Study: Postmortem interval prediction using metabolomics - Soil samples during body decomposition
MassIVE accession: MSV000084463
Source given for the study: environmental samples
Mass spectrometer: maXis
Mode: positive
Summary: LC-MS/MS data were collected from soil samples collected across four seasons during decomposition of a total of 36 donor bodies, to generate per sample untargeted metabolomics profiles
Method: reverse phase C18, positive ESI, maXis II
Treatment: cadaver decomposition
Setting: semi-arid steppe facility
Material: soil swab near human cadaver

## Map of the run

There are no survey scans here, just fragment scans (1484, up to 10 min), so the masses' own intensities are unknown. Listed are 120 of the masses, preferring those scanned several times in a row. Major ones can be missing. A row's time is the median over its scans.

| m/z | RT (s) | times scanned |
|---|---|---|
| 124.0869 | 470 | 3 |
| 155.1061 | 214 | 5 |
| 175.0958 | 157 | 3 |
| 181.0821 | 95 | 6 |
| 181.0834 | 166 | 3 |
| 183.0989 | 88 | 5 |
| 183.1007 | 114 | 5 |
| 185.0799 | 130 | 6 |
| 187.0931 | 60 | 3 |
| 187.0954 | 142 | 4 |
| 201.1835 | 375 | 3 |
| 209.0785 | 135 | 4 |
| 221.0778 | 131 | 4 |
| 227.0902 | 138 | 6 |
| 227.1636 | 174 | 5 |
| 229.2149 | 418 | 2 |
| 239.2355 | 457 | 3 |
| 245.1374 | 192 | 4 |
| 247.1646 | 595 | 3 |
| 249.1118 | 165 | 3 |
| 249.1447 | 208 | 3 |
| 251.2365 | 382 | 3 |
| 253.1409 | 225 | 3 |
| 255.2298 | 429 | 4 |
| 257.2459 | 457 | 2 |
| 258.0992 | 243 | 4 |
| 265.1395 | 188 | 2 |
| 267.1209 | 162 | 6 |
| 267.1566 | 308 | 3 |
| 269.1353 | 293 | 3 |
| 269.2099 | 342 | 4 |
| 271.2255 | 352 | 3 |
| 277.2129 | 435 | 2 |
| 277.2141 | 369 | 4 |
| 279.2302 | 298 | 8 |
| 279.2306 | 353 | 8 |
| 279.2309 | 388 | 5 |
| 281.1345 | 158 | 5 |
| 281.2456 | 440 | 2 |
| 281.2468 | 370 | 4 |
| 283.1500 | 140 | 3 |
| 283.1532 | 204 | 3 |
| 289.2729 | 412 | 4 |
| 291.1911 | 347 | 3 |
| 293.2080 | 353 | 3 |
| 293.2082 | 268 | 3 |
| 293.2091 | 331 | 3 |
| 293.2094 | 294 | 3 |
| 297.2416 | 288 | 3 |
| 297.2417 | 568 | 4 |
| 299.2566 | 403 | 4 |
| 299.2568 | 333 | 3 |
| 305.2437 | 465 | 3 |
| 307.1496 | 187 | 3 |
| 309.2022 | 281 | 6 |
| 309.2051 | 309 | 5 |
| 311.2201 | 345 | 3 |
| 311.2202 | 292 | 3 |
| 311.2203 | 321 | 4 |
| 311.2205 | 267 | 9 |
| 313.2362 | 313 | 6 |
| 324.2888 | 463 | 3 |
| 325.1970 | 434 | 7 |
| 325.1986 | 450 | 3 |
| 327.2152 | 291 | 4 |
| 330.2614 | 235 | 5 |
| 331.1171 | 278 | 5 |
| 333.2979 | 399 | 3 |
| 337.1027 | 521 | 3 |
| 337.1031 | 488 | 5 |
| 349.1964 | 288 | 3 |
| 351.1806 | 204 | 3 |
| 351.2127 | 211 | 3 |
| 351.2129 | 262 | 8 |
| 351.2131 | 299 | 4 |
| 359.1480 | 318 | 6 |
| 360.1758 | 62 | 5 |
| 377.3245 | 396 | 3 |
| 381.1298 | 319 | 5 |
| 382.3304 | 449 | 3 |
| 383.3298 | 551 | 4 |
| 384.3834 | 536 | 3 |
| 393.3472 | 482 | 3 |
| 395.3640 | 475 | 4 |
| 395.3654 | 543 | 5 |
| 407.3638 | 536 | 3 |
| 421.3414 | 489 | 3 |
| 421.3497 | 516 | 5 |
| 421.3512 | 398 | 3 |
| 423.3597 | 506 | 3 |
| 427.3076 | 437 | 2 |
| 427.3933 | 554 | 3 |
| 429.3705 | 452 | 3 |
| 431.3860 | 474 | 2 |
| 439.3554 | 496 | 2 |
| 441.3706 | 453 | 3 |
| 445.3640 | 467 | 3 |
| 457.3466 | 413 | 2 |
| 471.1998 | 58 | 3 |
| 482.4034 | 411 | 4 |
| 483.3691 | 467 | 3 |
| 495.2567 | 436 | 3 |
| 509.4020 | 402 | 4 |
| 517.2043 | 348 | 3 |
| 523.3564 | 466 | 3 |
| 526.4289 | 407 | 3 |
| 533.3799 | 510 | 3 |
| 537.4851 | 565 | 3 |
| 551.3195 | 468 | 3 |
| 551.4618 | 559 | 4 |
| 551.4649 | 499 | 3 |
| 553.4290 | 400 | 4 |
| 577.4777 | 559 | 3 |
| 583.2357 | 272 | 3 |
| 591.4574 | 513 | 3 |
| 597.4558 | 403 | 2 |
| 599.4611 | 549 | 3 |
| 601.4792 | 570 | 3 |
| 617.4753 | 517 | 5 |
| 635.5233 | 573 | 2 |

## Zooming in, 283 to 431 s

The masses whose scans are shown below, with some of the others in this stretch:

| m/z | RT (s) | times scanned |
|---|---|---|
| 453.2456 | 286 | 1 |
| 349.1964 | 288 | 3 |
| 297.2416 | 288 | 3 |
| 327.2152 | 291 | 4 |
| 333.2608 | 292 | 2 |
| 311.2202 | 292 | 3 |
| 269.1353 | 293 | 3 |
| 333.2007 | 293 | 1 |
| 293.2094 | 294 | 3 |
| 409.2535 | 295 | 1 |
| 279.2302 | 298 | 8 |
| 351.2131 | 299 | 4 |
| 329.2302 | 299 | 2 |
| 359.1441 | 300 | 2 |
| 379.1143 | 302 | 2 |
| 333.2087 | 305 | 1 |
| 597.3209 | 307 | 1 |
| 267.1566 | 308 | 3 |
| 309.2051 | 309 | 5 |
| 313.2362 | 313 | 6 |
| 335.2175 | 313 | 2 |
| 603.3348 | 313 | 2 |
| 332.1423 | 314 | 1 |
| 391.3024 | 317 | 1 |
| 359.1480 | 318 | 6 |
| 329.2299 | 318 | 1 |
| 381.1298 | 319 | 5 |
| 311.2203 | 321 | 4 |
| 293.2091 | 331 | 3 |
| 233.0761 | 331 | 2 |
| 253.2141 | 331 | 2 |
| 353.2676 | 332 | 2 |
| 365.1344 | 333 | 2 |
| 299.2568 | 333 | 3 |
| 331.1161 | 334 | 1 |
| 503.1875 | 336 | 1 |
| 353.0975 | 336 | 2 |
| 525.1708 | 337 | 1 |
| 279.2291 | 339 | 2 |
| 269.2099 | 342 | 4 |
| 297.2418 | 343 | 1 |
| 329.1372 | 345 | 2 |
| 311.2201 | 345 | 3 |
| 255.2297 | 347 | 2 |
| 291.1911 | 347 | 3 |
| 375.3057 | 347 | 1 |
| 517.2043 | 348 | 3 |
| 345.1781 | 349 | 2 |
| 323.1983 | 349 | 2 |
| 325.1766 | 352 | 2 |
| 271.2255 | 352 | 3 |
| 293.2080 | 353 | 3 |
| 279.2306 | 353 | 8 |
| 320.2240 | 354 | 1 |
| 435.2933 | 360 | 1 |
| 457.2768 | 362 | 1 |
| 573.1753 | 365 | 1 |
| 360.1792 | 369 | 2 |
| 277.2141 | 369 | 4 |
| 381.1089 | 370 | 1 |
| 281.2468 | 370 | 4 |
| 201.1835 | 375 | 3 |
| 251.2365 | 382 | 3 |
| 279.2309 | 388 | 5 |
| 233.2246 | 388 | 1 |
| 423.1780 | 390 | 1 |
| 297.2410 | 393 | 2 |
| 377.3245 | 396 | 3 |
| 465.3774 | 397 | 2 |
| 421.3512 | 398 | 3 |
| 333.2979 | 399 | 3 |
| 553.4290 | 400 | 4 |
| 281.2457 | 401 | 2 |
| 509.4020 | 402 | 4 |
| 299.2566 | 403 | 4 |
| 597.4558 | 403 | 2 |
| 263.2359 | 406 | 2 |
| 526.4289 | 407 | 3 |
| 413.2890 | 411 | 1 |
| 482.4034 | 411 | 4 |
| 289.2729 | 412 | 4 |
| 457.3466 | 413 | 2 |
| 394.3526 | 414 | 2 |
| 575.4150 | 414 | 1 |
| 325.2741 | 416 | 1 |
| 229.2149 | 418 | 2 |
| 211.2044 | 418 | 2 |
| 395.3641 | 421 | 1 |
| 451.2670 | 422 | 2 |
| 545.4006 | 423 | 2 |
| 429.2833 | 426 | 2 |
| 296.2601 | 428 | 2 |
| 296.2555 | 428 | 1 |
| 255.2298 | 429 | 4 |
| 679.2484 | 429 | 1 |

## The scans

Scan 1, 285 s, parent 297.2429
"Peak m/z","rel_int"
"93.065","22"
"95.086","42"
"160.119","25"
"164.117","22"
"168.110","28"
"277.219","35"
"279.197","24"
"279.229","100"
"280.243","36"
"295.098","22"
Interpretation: Best ion formula, uncertain: C18H33O3+. Much of the strong signal is not assigned to this ion.

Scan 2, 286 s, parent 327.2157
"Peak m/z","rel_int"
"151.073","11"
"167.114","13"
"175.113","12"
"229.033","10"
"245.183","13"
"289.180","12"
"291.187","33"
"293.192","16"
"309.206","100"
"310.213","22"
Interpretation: Best ion formula, uncertain: C18H31O5+. This ion alone may not settle the call. (p = 0.75).
Peak formulas, by exact mass:
  175.113 = C12H15O+
  309.206 = C18H29O4+

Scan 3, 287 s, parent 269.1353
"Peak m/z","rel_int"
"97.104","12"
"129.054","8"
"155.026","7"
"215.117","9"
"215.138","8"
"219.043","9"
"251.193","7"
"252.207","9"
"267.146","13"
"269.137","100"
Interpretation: The ion is C12H22NaO5+. This ion alone may not settle the call.

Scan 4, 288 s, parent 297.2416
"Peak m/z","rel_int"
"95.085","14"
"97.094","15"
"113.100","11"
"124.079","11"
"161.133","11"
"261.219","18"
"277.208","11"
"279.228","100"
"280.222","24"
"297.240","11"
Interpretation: Best ion formula, uncertain: C18H33O3+.

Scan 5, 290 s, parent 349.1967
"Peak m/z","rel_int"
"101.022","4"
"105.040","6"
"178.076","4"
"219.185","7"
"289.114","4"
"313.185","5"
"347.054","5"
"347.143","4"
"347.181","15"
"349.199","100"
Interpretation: Best ion formula, uncertain: C18H30NaO5+. This ion alone may not settle the call.

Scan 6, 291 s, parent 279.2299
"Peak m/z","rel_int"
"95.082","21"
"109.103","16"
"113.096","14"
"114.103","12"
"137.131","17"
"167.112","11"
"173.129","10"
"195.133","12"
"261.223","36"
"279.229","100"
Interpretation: C18H31O2+; most likely C18H30O2 as [M+H]+. No structure assigned.

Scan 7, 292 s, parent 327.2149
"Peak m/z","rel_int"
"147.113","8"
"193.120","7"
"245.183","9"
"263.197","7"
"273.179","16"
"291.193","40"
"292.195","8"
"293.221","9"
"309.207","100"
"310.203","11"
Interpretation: C18H31O5+; most likely C18H30O5 as [M+H]+. No structure assigned. (p = 0.84).
Peak formulas, by exact mass:
  193.120 = C12H17O2+
  291.193 = C18H27O3+
  309.207 = C18H29O4+
Possible structures for C18H30O5 [M+H]+ (probability):
  20% Gloeosporone, CCCCCC1CCCCCC2CC(=O)C(O)(CCC(=O)O1)O2
  80% other

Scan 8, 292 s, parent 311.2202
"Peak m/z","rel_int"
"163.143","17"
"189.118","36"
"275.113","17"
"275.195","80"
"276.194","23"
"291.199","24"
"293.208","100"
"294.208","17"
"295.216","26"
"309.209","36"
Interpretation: Best ion formula, uncertain: C18H31O4+.

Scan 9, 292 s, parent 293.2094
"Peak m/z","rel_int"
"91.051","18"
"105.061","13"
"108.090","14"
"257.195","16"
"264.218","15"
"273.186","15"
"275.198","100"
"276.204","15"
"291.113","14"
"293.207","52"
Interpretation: Best ion formula, uncertain: C18H29O3+.

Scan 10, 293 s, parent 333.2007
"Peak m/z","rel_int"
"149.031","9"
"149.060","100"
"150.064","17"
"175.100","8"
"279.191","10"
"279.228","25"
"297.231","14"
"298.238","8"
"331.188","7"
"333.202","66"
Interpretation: Best ion formula, uncertain: C20H29O4+. A better scan would help confirm this. (p = 0.77).
Peak formulas, by exact mass:
  149.060 = C9H9O2+
  333.202 = precursor

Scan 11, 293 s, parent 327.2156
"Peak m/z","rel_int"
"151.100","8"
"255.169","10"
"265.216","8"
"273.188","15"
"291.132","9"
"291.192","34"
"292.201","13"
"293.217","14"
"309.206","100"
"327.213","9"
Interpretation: C18H31O5+; most likely C18H30O5 as [M+H]+. No structure assigned. A better scan would help confirm this. (p = 0.80).
Peak formulas, by exact mass:
  265.216 = C17H29O2+
  291.192 = C18H27O3+
  309.206 = C18H29O4+
  327.213 = precursor

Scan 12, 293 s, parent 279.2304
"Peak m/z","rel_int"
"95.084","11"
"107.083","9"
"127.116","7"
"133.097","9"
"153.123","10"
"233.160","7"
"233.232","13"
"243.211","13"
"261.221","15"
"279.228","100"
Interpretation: The ion is C18H31O2+.

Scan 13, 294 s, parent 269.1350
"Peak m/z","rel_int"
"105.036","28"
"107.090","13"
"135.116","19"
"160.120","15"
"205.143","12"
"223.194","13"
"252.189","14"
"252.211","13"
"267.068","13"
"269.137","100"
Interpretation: The ion is C12H22NaO5+. This ion alone may not settle the call.

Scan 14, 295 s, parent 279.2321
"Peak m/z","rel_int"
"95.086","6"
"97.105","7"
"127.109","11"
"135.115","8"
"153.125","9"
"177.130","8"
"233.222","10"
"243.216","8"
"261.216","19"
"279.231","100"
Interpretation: Best ion formula, uncertain: C18H31O2+.

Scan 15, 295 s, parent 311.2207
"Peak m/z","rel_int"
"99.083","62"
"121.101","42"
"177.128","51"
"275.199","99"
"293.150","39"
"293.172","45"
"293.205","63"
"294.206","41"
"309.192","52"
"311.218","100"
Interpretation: Best ion formula, uncertain: C18H31O4+. Much of the strong signal is not assigned to this ion.

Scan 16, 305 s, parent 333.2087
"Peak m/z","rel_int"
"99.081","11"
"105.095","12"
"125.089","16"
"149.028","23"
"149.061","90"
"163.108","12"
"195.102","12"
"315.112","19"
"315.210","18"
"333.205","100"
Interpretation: Best ion formula, uncertain: C20H29O4+. A better scan would help confirm this.

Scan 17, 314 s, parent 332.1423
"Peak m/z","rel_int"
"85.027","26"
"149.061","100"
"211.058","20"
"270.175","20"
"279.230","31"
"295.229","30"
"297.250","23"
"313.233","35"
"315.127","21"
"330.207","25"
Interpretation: Best ion formula, uncertain: C13H22N3O7+. The call may need more than this one scan.

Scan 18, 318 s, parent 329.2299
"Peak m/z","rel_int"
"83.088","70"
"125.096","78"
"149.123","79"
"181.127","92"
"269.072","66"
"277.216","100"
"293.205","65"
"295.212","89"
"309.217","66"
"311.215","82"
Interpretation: Best ion formula, uncertain: C18H33O5+. A better scan would help confirm this. Much of the strong signal is not assigned to this ion.

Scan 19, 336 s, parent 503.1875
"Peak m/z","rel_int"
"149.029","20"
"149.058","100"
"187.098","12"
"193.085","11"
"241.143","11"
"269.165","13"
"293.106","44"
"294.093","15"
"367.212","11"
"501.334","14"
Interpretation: C26H31O10+; most likely C26H30O10 as [M+H]+. No structure assigned. A better scan would help confirm this. (p = 0.90).
Peak formulas, by exact mass:
  149.058 = C9H9O2+
  187.098 = C9H15O4+
  193.085 = C11H13O3+
  241.143 = C13H21O4+
Possible structures for C26H30O10 [M+H]+ (probability):
  18% O=C(CCC(=O)OCCOCCOC(=O)c1ccccc1)OCCOCCOC(=O)c1ccccc1 (in silico)
  82% other

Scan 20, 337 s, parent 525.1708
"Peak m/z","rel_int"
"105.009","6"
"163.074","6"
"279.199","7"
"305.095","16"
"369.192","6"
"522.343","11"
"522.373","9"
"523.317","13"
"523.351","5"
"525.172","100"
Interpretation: Comes out with scan 19, and the two masses fit one molecule, C26H30O10, as [M+H]+ there and [M+Na]+ here. The ion is then C26H30NaO10+.

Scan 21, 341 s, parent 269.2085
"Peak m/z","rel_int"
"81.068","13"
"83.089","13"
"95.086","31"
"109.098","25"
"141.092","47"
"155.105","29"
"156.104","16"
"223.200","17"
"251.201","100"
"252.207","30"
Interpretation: Best ion formula, uncertain: C16H29O3+. (p = 0.61).
Peak formulas, by exact mass:
  81.068 = C6H9+
  95.086 = C7H11+
  141.092 = C8H13O2+
  155.105 = C9H15O2+
  251.201 = C16H27O2+

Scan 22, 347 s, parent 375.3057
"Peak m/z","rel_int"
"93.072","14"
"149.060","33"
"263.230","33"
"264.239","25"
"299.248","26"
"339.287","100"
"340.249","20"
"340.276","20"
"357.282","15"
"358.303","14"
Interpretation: Precursor loses 2 H2O to 339.287. Low-mass fragments fit 93.072 C7H9+.

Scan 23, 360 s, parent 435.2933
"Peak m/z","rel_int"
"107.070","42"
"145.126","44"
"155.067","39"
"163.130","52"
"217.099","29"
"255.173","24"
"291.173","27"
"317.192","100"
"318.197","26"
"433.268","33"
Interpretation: The ion is C22H43O8+. A better scan would help confirm this. Much of the strong signal is not assigned to this ion.

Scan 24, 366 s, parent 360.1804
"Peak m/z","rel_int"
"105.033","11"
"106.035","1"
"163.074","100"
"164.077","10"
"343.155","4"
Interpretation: [M+NH4]+ of C20H22O5; best candidate, uncertain: Di(propylene glycol) dibenzoate, CC(COCC(C)OC(=O)c1ccccc1)OC(=O)c1ccccc1. (p = 0.63). Likely class: Benzene and substituted derivatives.
Peak formulas, by exact mass:
  105.033 = C7H5O+
  163.074 = C10H11O2+
Possible structures for C20H22O5 [M+NH4]+ (probability):
  63% Di(propylene glycol) dibenzoate, CC(COCC(C)OC(=O)c1ccccc1)OC(=O)c1ccccc1
  14% 2-(2-benzoyloxypropoxy)propyl benzoate, CC(COC(=O)c1ccccc1)OCC(C)OC(=O)c1ccccc1
  6% 2-(1-benzoyloxypropan-2-yloxy)propyl benzoate, CC(COC(=O)c1ccccc1)OC(C)COC(=O)c1ccccc1
  4% 3-(3-benzoyloxypropoxy)propyl benzoate, O=C(OCCCOCCCOC(=O)c1ccccc1)c1ccccc1
  13% other

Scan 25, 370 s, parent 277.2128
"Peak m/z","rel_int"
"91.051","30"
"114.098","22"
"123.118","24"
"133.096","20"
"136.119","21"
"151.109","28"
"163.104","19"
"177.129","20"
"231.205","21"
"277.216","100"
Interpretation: Best ion formula, uncertain: C18H29O2+. A better scan would help confirm this. Much of the strong signal is not assigned to this ion.

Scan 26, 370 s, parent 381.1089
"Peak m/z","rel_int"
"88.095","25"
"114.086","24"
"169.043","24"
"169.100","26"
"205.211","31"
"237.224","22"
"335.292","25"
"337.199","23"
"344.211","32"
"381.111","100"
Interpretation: Elutes with scan 24, and the two masses fit one molecule, C20H22O5, as [M+NH4]+ there and [M+K]+ here. So this ion is probably C20H22KO5+.

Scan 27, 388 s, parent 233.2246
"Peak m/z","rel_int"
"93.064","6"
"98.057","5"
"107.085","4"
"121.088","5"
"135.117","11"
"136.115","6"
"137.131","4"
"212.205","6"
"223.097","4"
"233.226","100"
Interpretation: Best ion formula, uncertain: C17H29+. May be an in-source fragment.

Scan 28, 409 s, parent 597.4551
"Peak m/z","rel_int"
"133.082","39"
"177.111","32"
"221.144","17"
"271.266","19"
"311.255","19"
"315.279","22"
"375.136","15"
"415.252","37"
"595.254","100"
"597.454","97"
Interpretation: Best ion formula, uncertain: C31H65O10+.

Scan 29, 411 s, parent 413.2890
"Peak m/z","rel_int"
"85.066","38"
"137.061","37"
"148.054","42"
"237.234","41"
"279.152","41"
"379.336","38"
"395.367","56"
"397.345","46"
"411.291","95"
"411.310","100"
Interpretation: No annotation.

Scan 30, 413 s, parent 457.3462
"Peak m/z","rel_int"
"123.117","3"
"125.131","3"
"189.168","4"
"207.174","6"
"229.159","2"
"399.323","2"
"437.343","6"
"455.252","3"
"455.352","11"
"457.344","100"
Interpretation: Precursor loses HF to 437.343. Low-mass fragments fit 125.131 C9H17+.

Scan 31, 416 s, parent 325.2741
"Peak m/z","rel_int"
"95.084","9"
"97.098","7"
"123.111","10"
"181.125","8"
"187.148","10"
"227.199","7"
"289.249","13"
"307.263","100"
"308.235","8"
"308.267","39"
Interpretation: Best ion formula, uncertain: C20H37O3+. (p = 0.60).
Peak formulas, by exact mass:
  95.084 = C7H11+
  227.199 = C14H27O2+
  289.249 = C20H33O+
  307.263 = C20H35O2+
Possible structures for C20H36O3 [M+H]+ (probability):
  43% CC(CCC1C(C)(O)CCC2C(C)(C)CCCC21C)CC(=O)O
  57% other

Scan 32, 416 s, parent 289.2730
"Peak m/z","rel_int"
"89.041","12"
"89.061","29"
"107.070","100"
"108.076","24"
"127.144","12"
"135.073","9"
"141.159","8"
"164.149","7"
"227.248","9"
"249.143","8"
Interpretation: C17H37O3+; most likely C17H36O3 as [M+H]+. No structure assigned. A better scan would help confirm this. (p = 0.86).
Peak formulas, by exact mass:
  107.070 = C4H11O3+

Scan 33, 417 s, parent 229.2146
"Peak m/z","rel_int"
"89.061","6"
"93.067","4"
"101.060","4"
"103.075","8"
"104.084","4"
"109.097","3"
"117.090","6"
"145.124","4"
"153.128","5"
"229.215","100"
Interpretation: Best ion formula, uncertain: C14H29O2+.

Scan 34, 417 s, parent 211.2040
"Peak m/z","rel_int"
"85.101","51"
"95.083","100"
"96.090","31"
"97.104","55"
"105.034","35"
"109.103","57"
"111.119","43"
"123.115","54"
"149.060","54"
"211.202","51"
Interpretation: Low-mass fragments fit 85.101 C6H13+.

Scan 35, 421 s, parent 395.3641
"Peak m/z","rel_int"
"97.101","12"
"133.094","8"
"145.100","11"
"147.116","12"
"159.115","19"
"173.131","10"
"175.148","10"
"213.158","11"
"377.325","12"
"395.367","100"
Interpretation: Best ion formula, uncertain: C29H47+. A better scan would help confirm this.

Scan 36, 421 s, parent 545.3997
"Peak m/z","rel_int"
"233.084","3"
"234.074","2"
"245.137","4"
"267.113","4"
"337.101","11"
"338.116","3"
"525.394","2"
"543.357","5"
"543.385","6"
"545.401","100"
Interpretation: Precursor loses HF to 525.394.

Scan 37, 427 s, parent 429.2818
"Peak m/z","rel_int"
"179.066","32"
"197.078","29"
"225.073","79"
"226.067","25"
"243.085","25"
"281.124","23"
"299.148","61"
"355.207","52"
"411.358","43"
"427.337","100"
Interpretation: The ion is C23H41O7+. A better scan would help confirm this. Much of the strong signal is not assigned to this ion.

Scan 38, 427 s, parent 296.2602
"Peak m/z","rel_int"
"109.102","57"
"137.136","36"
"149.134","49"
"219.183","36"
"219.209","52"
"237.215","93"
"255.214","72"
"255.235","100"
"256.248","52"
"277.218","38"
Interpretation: Best ion formula, uncertain: C18H34NO2+. A better scan would help confirm this. Much of the strong signal is not assigned to this ion.

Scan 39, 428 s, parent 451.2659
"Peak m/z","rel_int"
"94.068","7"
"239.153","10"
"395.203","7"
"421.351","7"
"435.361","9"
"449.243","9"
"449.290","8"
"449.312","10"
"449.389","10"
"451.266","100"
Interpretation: Best ion formula, uncertain: C23H40NaO7+. This ion alone may not settle the call.

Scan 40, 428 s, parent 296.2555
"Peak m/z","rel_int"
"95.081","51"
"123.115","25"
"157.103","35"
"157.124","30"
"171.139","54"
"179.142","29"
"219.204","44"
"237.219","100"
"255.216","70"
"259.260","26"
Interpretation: Best ion formula, uncertain: C18H34NO2+. A better scan would help confirm this. Much of the strong signal is not assigned to this ion.

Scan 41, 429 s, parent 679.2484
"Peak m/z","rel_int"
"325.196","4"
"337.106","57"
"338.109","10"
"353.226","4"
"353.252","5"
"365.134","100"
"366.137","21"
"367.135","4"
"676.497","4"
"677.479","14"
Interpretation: Candidate ion formulas, none certain: C29H43O18+ 0.09.

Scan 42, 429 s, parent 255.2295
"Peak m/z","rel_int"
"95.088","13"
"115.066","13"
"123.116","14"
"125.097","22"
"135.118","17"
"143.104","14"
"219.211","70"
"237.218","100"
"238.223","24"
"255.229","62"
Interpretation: The ion is C16H31O2+.

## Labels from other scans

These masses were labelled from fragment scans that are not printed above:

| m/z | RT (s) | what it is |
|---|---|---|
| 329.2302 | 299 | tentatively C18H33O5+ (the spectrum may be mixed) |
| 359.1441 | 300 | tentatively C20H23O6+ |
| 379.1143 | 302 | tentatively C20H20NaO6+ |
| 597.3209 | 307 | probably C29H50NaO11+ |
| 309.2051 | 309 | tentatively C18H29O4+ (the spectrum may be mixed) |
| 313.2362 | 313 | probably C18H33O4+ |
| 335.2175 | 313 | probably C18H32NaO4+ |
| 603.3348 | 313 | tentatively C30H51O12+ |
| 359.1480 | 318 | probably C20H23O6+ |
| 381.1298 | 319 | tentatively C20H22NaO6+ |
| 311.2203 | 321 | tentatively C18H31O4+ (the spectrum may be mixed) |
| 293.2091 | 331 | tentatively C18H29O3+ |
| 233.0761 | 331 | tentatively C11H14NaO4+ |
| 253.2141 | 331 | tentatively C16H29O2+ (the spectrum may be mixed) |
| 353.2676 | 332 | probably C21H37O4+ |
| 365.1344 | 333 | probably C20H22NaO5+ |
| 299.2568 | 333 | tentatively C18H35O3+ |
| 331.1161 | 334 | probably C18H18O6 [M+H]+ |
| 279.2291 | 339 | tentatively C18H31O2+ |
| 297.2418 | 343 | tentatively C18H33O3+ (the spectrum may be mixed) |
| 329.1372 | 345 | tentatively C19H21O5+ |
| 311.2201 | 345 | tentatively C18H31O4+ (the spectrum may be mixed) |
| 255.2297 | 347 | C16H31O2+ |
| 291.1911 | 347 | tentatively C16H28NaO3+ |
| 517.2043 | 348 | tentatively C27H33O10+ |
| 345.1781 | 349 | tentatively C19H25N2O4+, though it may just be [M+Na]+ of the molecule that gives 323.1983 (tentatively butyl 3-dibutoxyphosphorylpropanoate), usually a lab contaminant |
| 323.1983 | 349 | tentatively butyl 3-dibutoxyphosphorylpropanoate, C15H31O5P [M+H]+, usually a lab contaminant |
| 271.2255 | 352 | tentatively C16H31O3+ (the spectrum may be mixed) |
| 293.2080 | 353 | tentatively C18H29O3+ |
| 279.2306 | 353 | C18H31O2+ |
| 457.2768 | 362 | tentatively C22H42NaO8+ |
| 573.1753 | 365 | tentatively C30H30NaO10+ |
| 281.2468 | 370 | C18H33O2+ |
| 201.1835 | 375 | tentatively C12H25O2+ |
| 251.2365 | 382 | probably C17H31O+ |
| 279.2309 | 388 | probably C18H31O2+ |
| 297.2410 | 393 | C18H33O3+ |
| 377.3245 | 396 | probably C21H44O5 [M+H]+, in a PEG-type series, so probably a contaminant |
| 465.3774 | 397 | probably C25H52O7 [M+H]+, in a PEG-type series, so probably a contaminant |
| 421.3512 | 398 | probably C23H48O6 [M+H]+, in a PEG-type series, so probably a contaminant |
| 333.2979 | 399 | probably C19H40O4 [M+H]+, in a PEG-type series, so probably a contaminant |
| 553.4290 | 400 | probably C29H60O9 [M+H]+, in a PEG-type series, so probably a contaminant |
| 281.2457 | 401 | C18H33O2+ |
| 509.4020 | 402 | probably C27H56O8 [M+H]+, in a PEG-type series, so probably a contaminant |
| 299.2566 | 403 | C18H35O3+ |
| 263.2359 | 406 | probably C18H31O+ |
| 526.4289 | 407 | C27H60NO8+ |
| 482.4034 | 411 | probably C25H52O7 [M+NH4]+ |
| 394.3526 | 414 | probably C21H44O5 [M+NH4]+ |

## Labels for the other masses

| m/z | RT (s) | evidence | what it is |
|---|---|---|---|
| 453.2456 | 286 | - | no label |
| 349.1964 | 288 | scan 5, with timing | probably [M+Na]+ of the molecule that gives 327.2152 (C18H30O5) |
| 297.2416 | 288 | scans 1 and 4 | tentatively C18H33O3+ (the spectrum may be mixed) |
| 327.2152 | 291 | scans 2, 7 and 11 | probably C18H30O5 [M+H]+ |
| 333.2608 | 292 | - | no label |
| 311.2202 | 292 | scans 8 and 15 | tentatively C18H31O4+ |
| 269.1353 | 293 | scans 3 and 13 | probably C12H22NaO5+ |
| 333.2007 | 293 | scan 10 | tentatively C20H29O4+ |
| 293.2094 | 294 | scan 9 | tentatively C18H29O3+ |
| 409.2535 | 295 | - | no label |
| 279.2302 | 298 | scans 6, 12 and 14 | probably C18H30O2 [M+H]+ |
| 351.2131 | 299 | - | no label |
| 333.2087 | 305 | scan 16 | tentatively C20H29O4+ |
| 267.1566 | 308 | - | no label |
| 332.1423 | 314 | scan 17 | tentatively C13H22N3O7+ |
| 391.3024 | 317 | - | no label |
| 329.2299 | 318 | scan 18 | tentatively C18H33O5+ (the spectrum may be mixed) |
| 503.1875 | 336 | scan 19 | probably C26H30O10 [M+H]+ |
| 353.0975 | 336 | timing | probably [M+Na]+ of the molecule that gives 331.1161 (C18H18O6) |
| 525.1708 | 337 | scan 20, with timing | probably [M+Na]+ of the molecule that gives 503.1875 (C26H30O10) |
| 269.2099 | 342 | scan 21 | tentatively C16H29O3+ |
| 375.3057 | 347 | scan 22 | no label |
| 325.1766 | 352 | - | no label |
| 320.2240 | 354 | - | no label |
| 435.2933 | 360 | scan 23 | probably C22H43O8+ (the spectrum may be mixed) |
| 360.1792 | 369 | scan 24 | tentatively Di(propylene glycol) dibenzoate, C20H22O5 [M+NH4]+, usually a lab contaminant |
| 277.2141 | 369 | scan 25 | tentatively C18H29O2+ (the spectrum may be mixed) |
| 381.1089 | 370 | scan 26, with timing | probably [M+K]+ of the molecule that gives 360.1792 (tentatively Di(propylene glycol) dibenzoate), usually a lab contaminant |
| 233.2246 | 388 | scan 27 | tentatively C17H29+ |
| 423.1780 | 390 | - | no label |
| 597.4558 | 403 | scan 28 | tentatively C31H65O10+, in a PEG-type series, so probably a contaminant |
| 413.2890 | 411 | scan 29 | no label |
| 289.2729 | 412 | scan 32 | probably C17H36O3 [M+H]+, in a PEG-type series, so probably a contaminant |
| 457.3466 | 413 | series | likely an ethoxylated polymer, in a series with steps of C2H4O |
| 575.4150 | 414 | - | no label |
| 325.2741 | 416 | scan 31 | tentatively C20H37O3+ |
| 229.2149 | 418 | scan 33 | tentatively C14H29O2+ |
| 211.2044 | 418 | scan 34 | no label |
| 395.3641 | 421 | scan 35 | tentatively C29H47+ |
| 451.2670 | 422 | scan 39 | tentatively C23H40NaO7+ |
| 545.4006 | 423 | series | likely an ethoxylated polymer, in a series with steps of C2H4O |
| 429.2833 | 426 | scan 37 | probably C23H41O7+ (the spectrum may be mixed) |
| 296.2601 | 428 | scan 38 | tentatively C18H34NO2+ (the spectrum may be mixed) |
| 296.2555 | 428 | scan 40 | tentatively C18H34NO2+ (the spectrum may be mixed) |
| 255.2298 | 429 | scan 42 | probably C16H31O2+ |
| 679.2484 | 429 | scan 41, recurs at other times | no label (perhaps background, or a peak's tail) |

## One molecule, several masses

- At 291 s, 2 masses probably come from one molecule, C18H30O5: 327.2152 [M+H]+ and 349.1964 [M+Na]+.
- At 334 s, 2 masses probably come from one molecule, C18H18O6: 331.1161 [M+H]+ and 353.0975 [M+Na]+.
- At 336 s, 2 masses probably come from one molecule, C26H30O10: 503.1875 [M+H]+ and 525.1708 [M+Na]+.
- At 369 s, 2 masses probably come from one molecule, tentatively Di(propylene glycol) dibenzoate (C20H22O5), usually a lab contaminant: 360.1792 [M+NH4]+ and 381.1089 [M+K]+.